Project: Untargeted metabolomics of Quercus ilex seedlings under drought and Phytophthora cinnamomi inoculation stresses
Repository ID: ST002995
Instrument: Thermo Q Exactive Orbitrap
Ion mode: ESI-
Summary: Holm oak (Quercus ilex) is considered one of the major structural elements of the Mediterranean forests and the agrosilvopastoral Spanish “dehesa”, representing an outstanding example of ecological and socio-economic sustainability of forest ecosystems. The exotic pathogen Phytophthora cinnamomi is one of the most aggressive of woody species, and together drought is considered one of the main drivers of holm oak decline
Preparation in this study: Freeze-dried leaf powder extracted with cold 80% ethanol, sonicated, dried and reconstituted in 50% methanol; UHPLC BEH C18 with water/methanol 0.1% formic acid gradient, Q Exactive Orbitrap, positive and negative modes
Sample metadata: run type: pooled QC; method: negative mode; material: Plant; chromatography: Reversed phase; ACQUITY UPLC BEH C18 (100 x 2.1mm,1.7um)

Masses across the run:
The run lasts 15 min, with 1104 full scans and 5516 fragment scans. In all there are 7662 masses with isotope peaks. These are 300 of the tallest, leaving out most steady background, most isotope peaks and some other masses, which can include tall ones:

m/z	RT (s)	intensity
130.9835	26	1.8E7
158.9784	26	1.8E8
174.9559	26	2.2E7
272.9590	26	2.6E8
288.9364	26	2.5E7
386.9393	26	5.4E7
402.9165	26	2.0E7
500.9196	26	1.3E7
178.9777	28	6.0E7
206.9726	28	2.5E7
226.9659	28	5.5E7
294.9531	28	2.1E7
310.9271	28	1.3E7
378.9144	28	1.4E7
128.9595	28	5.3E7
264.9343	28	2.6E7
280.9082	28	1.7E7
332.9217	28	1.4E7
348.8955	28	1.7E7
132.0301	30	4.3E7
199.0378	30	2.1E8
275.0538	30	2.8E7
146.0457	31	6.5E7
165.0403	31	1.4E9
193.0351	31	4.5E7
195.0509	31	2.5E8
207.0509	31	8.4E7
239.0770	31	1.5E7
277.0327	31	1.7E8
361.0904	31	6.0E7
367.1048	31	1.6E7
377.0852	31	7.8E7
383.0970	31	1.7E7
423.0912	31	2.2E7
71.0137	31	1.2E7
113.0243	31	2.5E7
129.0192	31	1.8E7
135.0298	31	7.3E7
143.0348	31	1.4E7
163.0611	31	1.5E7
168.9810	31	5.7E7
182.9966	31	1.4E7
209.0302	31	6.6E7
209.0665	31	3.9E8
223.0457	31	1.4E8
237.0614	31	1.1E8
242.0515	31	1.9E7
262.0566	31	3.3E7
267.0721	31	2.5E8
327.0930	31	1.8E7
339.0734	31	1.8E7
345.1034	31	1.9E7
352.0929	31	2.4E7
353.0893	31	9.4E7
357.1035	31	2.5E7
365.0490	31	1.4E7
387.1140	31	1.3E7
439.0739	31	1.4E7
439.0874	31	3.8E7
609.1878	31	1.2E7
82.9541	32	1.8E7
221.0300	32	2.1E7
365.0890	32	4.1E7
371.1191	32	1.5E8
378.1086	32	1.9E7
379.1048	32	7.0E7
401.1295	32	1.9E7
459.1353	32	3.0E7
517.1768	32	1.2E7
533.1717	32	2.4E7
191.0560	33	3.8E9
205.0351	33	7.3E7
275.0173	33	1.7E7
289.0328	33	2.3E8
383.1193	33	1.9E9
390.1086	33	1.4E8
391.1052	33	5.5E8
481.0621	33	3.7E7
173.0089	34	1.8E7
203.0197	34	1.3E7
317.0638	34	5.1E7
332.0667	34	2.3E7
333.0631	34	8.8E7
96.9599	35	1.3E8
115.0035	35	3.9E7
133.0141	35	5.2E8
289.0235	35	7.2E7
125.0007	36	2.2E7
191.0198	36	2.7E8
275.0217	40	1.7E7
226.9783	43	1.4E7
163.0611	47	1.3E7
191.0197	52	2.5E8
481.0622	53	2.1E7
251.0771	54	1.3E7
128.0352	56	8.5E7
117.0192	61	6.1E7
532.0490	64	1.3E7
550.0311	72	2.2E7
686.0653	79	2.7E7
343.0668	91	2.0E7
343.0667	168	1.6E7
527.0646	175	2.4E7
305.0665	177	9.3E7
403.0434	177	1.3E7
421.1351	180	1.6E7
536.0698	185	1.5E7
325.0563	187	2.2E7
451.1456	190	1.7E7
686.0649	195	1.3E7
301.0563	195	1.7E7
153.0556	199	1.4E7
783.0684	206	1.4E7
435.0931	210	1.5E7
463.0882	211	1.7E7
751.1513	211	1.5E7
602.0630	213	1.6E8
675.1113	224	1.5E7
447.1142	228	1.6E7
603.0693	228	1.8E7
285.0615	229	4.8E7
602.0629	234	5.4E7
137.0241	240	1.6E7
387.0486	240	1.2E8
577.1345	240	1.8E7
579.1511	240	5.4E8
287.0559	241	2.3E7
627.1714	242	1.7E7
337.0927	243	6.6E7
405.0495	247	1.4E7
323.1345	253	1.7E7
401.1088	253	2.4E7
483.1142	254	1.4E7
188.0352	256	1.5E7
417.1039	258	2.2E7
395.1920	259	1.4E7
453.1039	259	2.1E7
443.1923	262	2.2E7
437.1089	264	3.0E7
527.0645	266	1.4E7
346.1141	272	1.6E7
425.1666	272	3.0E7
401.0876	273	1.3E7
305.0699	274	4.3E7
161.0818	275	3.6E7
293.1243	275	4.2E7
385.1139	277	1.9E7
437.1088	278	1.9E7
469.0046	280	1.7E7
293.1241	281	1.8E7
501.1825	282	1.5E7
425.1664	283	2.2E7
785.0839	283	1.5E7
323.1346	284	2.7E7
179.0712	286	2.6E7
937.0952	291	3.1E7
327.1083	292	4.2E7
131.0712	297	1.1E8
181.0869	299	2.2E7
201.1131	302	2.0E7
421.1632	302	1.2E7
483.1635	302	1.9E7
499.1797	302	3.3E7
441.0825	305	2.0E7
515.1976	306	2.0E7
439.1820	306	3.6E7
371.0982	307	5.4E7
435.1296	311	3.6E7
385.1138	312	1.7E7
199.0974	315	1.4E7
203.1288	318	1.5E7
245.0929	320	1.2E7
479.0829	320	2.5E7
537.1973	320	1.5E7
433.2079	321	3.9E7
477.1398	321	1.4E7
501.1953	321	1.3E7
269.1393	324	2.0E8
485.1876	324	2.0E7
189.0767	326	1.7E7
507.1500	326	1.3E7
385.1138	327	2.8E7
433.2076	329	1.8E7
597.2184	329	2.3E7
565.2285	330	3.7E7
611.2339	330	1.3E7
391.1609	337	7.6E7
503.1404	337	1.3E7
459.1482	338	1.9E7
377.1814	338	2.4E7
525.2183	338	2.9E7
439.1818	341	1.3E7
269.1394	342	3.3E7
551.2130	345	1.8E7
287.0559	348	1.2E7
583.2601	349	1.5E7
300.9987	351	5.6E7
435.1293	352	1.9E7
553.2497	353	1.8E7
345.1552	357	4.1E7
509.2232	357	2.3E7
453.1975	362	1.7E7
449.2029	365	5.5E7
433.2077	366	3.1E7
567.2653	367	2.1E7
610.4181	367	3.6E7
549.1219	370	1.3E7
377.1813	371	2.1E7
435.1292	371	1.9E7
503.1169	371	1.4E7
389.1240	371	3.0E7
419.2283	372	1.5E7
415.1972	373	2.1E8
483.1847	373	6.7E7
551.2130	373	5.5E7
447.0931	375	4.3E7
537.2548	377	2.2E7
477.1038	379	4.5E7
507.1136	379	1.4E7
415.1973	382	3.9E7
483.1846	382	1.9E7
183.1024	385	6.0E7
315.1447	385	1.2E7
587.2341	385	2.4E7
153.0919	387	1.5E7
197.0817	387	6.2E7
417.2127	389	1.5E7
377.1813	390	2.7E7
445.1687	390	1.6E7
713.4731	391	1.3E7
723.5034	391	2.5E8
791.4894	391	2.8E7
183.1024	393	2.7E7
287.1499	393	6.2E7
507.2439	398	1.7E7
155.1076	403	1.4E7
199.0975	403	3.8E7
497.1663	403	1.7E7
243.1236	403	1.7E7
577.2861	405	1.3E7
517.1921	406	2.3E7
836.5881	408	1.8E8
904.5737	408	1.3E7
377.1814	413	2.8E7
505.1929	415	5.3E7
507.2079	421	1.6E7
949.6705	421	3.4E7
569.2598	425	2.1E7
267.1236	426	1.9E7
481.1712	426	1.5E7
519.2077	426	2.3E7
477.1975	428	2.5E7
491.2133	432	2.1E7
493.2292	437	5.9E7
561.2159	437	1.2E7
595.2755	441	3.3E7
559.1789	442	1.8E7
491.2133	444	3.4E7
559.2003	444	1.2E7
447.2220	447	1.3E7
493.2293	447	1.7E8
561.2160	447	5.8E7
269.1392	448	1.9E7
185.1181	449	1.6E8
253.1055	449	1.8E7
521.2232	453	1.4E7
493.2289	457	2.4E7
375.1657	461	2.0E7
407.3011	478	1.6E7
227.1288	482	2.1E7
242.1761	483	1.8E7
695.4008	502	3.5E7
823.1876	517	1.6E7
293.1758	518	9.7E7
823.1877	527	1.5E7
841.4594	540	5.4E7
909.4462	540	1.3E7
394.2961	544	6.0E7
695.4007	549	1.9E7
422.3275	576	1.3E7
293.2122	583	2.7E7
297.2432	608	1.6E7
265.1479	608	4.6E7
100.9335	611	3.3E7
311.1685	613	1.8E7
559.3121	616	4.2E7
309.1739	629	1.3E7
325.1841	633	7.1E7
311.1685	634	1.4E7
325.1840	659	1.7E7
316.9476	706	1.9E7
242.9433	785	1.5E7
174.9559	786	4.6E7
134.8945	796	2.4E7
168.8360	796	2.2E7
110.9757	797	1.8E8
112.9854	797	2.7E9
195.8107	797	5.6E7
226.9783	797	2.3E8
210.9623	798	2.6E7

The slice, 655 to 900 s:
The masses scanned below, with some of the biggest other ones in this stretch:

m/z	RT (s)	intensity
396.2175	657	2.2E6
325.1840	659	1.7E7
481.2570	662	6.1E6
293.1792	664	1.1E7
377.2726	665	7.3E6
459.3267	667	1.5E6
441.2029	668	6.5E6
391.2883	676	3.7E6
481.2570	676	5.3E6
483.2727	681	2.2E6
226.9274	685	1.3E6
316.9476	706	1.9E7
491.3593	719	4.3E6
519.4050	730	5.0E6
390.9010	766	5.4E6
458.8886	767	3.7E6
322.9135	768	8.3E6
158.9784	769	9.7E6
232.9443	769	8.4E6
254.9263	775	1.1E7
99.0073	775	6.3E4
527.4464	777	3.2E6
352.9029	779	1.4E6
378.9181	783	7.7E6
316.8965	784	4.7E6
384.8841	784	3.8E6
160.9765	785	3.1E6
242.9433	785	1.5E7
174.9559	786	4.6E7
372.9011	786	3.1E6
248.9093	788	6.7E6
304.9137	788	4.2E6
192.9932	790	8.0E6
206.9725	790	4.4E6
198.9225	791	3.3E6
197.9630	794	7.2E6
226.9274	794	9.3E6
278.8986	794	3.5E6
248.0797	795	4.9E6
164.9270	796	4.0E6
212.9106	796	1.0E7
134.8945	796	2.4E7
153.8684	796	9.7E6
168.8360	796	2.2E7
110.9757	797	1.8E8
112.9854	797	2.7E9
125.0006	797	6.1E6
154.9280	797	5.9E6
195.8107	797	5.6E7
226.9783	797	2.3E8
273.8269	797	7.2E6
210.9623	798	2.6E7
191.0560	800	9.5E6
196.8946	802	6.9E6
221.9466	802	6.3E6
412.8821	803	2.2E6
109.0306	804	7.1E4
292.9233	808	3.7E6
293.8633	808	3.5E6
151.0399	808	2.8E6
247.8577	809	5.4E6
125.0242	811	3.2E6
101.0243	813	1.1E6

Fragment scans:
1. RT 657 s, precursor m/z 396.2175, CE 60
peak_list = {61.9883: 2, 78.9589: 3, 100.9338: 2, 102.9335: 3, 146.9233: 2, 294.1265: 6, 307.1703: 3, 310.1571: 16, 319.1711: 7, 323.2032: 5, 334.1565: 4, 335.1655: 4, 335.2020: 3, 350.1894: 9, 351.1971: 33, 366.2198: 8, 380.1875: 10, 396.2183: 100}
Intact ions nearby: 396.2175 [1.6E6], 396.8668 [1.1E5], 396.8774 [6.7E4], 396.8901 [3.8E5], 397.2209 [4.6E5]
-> C24H30NO4-; most likely C24H31NO4 as [M-H]-. No structure assigned.
Peaks:
- 396.2183 = precursor
- 380.1875 = C23H26NO4-
- 351.1971 = C23H27O3-
- 350.1894 = C23H26O3-•
- 335.2020 = C23H27O2-
- 335.1655 = C22H23O3-
- 319.1711 = C22H23O2-
- 310.1571 = C20H22O3-•
- 307.1703 = C21H23O2-
- 294.1265 = C19H18O3-•

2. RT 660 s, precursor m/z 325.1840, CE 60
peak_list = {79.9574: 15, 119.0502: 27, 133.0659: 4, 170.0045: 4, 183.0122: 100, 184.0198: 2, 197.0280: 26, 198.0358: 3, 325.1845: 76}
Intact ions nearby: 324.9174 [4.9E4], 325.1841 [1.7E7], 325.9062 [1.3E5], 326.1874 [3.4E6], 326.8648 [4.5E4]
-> Ion formula C18H29O3S-; adduct and structure open.
Peaks:
- 325.1845 = precursor
- 197.0280 = C9H9O3S-
- 183.0122 = C8H7O3S-
- 133.0659 = C9H9O-
- 119.0502 = C8H7O-

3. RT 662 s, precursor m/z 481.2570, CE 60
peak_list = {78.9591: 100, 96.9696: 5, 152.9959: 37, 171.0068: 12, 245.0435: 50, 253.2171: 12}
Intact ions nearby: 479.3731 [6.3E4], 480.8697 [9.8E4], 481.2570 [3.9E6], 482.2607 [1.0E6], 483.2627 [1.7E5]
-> lysophosphatidylglycerol; LPG 16:1; C22H43O9P; [M-H]-.
Peaks:
- 253.2171 = C16H29O2-
- 245.0435 = C6H14O8P-
- 171.0068 = C3H8O6P-
- 152.9959 = C3H6O5P-
- 96.9696 = H2O4P-
- 78.9591 = O3P-

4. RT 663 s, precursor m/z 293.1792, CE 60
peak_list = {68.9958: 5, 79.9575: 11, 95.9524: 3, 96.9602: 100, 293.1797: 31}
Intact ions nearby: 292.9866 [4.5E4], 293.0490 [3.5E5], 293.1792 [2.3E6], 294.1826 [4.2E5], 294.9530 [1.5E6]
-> C14H29O4S-; most likely C14H30O4S as [M-H]-. No structure assigned. Likely class: Organic sulfuric acids and derivatives.
Peaks:
- 293.1797 = precursor
- 96.9602 = HO4S-

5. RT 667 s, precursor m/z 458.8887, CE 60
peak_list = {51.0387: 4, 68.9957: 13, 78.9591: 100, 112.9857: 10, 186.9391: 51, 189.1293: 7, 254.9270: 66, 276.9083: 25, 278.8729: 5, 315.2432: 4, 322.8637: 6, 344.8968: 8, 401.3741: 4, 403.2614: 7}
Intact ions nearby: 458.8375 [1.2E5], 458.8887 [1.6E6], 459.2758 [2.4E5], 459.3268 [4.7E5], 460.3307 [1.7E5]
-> Likely inorganic or metal-containing ion.

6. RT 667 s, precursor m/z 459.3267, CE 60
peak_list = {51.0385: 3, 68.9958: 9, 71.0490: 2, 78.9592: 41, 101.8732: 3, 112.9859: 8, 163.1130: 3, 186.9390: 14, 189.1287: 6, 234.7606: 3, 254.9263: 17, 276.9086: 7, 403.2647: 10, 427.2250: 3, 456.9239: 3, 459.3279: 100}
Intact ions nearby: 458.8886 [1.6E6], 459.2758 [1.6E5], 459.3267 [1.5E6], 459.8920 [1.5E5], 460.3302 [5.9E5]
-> Precursor loses C4H8 to 403.2647. By mass alone: 163.1130 C11H15O-.

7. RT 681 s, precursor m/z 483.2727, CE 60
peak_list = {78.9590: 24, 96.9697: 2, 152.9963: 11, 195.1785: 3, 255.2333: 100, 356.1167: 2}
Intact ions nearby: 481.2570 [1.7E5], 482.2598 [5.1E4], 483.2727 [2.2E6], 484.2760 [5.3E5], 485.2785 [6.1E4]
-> A weak lead: LPG 16:0, C22H45O9P, [M-H]-.
Peaks:
- 255.2333 = C16H31O2-
- 152.9963 = C3H6O5P-
- 78.9590 = O3P-

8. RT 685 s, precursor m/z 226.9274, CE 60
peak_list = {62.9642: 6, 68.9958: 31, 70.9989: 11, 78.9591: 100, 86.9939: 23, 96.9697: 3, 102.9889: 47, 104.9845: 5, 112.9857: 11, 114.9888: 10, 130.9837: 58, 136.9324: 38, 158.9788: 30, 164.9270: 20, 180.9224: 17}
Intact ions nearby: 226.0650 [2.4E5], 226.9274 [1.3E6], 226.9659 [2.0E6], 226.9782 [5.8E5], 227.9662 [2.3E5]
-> Likely inorganic or metal-containing ion. The spectrum may be mixed.

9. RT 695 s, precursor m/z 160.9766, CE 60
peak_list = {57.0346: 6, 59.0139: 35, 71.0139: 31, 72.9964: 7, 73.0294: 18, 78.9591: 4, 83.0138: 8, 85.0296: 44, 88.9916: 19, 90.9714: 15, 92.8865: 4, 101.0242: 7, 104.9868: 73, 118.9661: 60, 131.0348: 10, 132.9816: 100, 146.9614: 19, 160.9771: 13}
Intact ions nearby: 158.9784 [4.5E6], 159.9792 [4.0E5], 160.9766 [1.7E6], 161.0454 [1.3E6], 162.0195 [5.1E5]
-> Precursor loses CO to 132.9816, C2H2O to 118.9661.

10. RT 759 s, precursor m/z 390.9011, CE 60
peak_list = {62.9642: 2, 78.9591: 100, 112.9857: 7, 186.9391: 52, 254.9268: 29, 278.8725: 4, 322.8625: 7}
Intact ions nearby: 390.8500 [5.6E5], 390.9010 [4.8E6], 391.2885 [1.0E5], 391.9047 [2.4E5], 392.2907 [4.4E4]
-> Likely inorganic or metal-containing ion.

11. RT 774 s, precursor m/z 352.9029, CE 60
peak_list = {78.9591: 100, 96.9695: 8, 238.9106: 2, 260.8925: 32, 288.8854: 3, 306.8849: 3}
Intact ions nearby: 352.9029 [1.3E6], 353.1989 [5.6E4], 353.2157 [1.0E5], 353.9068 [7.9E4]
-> Likely inorganic or metal-containing ion.

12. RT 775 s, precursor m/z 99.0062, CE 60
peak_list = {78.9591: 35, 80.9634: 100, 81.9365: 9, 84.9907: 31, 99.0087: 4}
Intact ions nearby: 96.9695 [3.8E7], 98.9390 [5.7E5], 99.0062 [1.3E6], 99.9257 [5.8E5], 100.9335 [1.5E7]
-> Likely inorganic or metal-containing ion.

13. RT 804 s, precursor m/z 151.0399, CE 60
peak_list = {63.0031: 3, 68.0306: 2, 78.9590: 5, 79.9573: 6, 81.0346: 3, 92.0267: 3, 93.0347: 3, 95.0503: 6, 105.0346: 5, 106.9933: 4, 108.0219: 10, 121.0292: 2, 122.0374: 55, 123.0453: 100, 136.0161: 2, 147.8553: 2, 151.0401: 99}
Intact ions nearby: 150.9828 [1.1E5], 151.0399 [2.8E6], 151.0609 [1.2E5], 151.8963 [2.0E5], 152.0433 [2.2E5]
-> Ion formula C8H7O3-; adduct and structure open.
Peaks:
- 151.0401 = precursor
- 123.0453 = C7H7O2-
- 122.0374 = C7H6O2-•
- 108.0219 = C6H4O2-•
- 105.0346 = C7H5O-
- 95.0503 = C6H7O-

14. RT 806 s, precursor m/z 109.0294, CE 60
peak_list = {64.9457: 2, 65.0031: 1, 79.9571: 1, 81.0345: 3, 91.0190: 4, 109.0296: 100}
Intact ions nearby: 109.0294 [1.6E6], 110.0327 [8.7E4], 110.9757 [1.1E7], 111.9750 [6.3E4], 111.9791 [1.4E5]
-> [M-H]- of C6H6O2, probably Catechol, Oc1ccccc1O.
Candidates for C6H6O2 [M-H]-, with the chance of each:
- Catechol, Oc1ccccc1O, p=0.79
- 2-Cyclohexene-1,4-dione, O=C1C=CC(=O)CC1, p=0.08
- not listed, p=0.13
Peaks:
- 109.0296 = precursor
- 81.0345 = C5H5O-
- 65.0031 = C4HO-

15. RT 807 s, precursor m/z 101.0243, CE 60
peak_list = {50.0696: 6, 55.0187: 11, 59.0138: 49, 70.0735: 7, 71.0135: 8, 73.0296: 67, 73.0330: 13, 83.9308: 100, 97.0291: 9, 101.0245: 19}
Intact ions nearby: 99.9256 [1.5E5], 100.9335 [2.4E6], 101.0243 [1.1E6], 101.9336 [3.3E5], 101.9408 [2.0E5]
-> Ion formula C4H5O3-; adduct and structure open. The spectrum may be mixed.
Peaks:
- 101.0245 = precursor
- 73.0296 = C3H5O2-
- 71.0135 = C3H3O2-
- 59.0138 = C2H3O2-
- 55.0187 = C3H3O-

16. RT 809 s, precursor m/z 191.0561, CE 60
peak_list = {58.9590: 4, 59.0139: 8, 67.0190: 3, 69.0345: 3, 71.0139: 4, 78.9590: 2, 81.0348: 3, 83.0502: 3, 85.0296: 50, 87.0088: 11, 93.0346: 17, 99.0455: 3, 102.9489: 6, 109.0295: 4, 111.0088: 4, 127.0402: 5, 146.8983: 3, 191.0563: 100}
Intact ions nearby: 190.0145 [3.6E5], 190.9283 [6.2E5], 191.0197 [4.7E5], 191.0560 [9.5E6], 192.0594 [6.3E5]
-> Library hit: Quinic acid; C7H12O6; [M-H]-; O=C(O)C1(O)CC(O)C(O)C(O)C1.
Peaks:
- 191.0563 = precursor
- 127.0402 = C6H7O3-
- 109.0295 = C6H5O2-
- 99.0455 = C5H7O2-
- 93.0346 = C6H5O-
- 87.0088 = C3H3O3-
- 85.0296 = C4H5O2-
- 83.0502 = C5H7O-
- 81.0348 = C5H5O-
- 71.0139 = C3H3O2-
- 69.0345 = C4H5O-
- 67.0190 = C4H3O-
- 59.0139 = C2H3O2- acetate or sugar cross-ring ion

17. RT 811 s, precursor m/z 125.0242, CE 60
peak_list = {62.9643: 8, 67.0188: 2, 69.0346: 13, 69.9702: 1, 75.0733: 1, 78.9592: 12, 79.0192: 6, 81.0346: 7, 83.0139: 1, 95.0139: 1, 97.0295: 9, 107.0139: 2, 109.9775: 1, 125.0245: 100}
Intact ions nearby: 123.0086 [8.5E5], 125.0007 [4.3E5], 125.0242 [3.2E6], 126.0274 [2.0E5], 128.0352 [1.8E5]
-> Ion formula C6H5O3-; adduct and structure open.
Peaks:
- 125.0245 = precursor
- 97.0295 = C5H5O2-
- 95.0139 = C5H3O2-
- 83.0139 = C4H3O2-
- 81.0346 = C5H5O-
- 79.0192 = C5H3O-
- 69.0346 = C4H5O-
- 67.0188 = C4H3O-

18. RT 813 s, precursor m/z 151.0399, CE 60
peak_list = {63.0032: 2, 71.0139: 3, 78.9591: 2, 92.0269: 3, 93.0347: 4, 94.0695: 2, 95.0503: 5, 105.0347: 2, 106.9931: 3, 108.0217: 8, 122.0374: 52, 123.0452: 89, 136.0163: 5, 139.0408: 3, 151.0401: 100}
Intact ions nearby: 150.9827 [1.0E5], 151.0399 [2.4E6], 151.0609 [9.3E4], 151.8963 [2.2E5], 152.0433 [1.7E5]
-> Ion formula C8H7O3-; adduct and structure open.
Peaks:
- 151.0401 = precursor
- 123.0452 = C7H7O2-
- 122.0374 = C7H6O2-•
- 95.0503 = C6H7O-

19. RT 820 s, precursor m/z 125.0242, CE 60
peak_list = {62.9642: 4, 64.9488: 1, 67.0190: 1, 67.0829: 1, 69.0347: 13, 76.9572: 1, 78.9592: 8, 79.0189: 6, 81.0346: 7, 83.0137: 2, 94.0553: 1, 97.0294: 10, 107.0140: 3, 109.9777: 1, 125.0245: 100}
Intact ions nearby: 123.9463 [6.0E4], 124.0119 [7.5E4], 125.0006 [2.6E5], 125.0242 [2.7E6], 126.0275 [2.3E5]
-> Ion formula C6H5O3-; adduct and structure open. Likely class: Phenols.
Peaks:
- 125.0245 = precursor
- 97.0294 = C5H5O2-
- 83.0137 = C4H3O2-
- 81.0346 = C5H5O-
- 79.0189 = C5H3O-
- 69.0347 = C4H5O-
- 67.0190 = C4H3O-

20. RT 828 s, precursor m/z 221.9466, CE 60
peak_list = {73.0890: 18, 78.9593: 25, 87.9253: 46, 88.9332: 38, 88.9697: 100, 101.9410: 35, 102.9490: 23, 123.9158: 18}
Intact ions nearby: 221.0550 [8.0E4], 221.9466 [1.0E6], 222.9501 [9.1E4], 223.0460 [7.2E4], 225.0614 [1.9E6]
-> Likely inorganic or metal-containing ion.

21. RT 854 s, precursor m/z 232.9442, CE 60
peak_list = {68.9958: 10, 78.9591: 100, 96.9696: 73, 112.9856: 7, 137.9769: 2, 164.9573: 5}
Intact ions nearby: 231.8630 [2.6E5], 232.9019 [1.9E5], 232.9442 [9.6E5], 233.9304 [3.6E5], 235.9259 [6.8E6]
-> Likely inorganic or metal-containing ion.

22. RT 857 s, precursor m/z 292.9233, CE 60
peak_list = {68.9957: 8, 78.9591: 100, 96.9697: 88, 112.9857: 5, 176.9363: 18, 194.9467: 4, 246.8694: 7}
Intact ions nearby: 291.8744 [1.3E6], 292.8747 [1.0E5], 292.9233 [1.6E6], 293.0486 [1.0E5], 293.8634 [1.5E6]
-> Likely inorganic or metal-containing ion.

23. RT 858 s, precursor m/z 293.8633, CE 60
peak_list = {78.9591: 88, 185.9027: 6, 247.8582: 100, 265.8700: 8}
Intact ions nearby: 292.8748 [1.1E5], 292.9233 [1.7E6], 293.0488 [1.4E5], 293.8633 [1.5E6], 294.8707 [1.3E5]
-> Likely inorganic or metal-containing ion.

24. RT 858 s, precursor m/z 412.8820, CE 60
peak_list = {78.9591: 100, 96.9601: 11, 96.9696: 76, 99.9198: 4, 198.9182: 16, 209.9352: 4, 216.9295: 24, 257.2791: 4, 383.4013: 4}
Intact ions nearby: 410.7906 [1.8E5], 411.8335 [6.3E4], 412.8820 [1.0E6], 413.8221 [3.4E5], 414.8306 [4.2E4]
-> Likely inorganic or metal-containing ion.

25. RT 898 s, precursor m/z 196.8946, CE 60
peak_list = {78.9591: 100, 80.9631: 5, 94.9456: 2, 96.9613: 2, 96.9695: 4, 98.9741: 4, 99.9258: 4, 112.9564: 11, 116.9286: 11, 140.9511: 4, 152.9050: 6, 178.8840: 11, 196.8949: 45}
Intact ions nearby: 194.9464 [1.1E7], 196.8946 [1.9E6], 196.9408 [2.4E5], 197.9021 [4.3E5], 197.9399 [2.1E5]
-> Likely inorganic or metal-containing ion.

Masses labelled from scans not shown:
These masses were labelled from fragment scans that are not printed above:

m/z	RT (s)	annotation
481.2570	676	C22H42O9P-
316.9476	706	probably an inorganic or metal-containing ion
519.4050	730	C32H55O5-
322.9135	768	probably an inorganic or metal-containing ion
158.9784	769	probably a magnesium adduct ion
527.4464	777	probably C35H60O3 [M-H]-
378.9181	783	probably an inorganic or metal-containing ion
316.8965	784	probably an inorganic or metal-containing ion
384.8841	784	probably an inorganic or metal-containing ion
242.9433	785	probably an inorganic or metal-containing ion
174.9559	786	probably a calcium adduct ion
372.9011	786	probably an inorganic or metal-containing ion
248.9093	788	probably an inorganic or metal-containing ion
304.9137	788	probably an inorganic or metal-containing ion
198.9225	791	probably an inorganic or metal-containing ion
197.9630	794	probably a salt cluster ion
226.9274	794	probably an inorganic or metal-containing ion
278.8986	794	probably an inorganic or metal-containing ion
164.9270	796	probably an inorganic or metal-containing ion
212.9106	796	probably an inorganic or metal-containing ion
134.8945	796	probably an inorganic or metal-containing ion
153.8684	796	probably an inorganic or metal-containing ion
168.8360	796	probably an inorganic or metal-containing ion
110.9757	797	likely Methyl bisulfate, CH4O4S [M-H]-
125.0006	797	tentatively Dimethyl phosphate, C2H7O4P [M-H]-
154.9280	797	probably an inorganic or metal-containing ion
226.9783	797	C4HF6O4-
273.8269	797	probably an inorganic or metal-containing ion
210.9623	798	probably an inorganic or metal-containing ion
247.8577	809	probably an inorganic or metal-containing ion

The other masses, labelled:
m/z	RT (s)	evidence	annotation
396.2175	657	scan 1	probably C24H31NO4 [M-H]-
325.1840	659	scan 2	C18H29O3S-
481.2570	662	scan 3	LPG 16:1, C22H43O9P [M-H]-
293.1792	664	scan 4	probably C14H30O4S [M-H]-
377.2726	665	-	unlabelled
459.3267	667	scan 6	unlabelled
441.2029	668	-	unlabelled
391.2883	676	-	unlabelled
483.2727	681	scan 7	tentatively LPG 16:0, C22H45O9P [M-H]-
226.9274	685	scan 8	probably an inorganic or metal-containing ion
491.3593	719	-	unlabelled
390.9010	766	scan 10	probably an inorganic or metal-containing ion
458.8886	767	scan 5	probably an inorganic or metal-containing ion
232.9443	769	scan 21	probably an inorganic or metal-containing ion
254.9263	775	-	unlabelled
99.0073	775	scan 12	probably an inorganic or metal-containing ion
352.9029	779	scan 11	probably an inorganic or metal-containing ion
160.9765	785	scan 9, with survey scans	probably an isotope peak of 158.9784
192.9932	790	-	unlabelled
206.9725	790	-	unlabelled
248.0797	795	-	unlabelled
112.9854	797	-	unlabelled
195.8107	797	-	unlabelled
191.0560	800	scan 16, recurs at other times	putatively Quinic acid, C7H12O6 [M-H]- (perhaps background, or a peak's tail)
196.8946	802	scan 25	probably an inorganic or metal-containing ion
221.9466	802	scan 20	probably an inorganic or metal-containing ion
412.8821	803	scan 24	probably an inorganic or metal-containing ion
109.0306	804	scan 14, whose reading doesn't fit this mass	unlabelled
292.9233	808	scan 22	probably an inorganic or metal-containing ion
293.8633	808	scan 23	probably an inorganic or metal-containing ion
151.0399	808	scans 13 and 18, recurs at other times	C8H7O3- (perhaps background, or a peak's tail)
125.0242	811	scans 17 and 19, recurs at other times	C6H5O3- (perhaps background, or a peak's tail)
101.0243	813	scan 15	C4H5O3- (the spectrum may be mixed)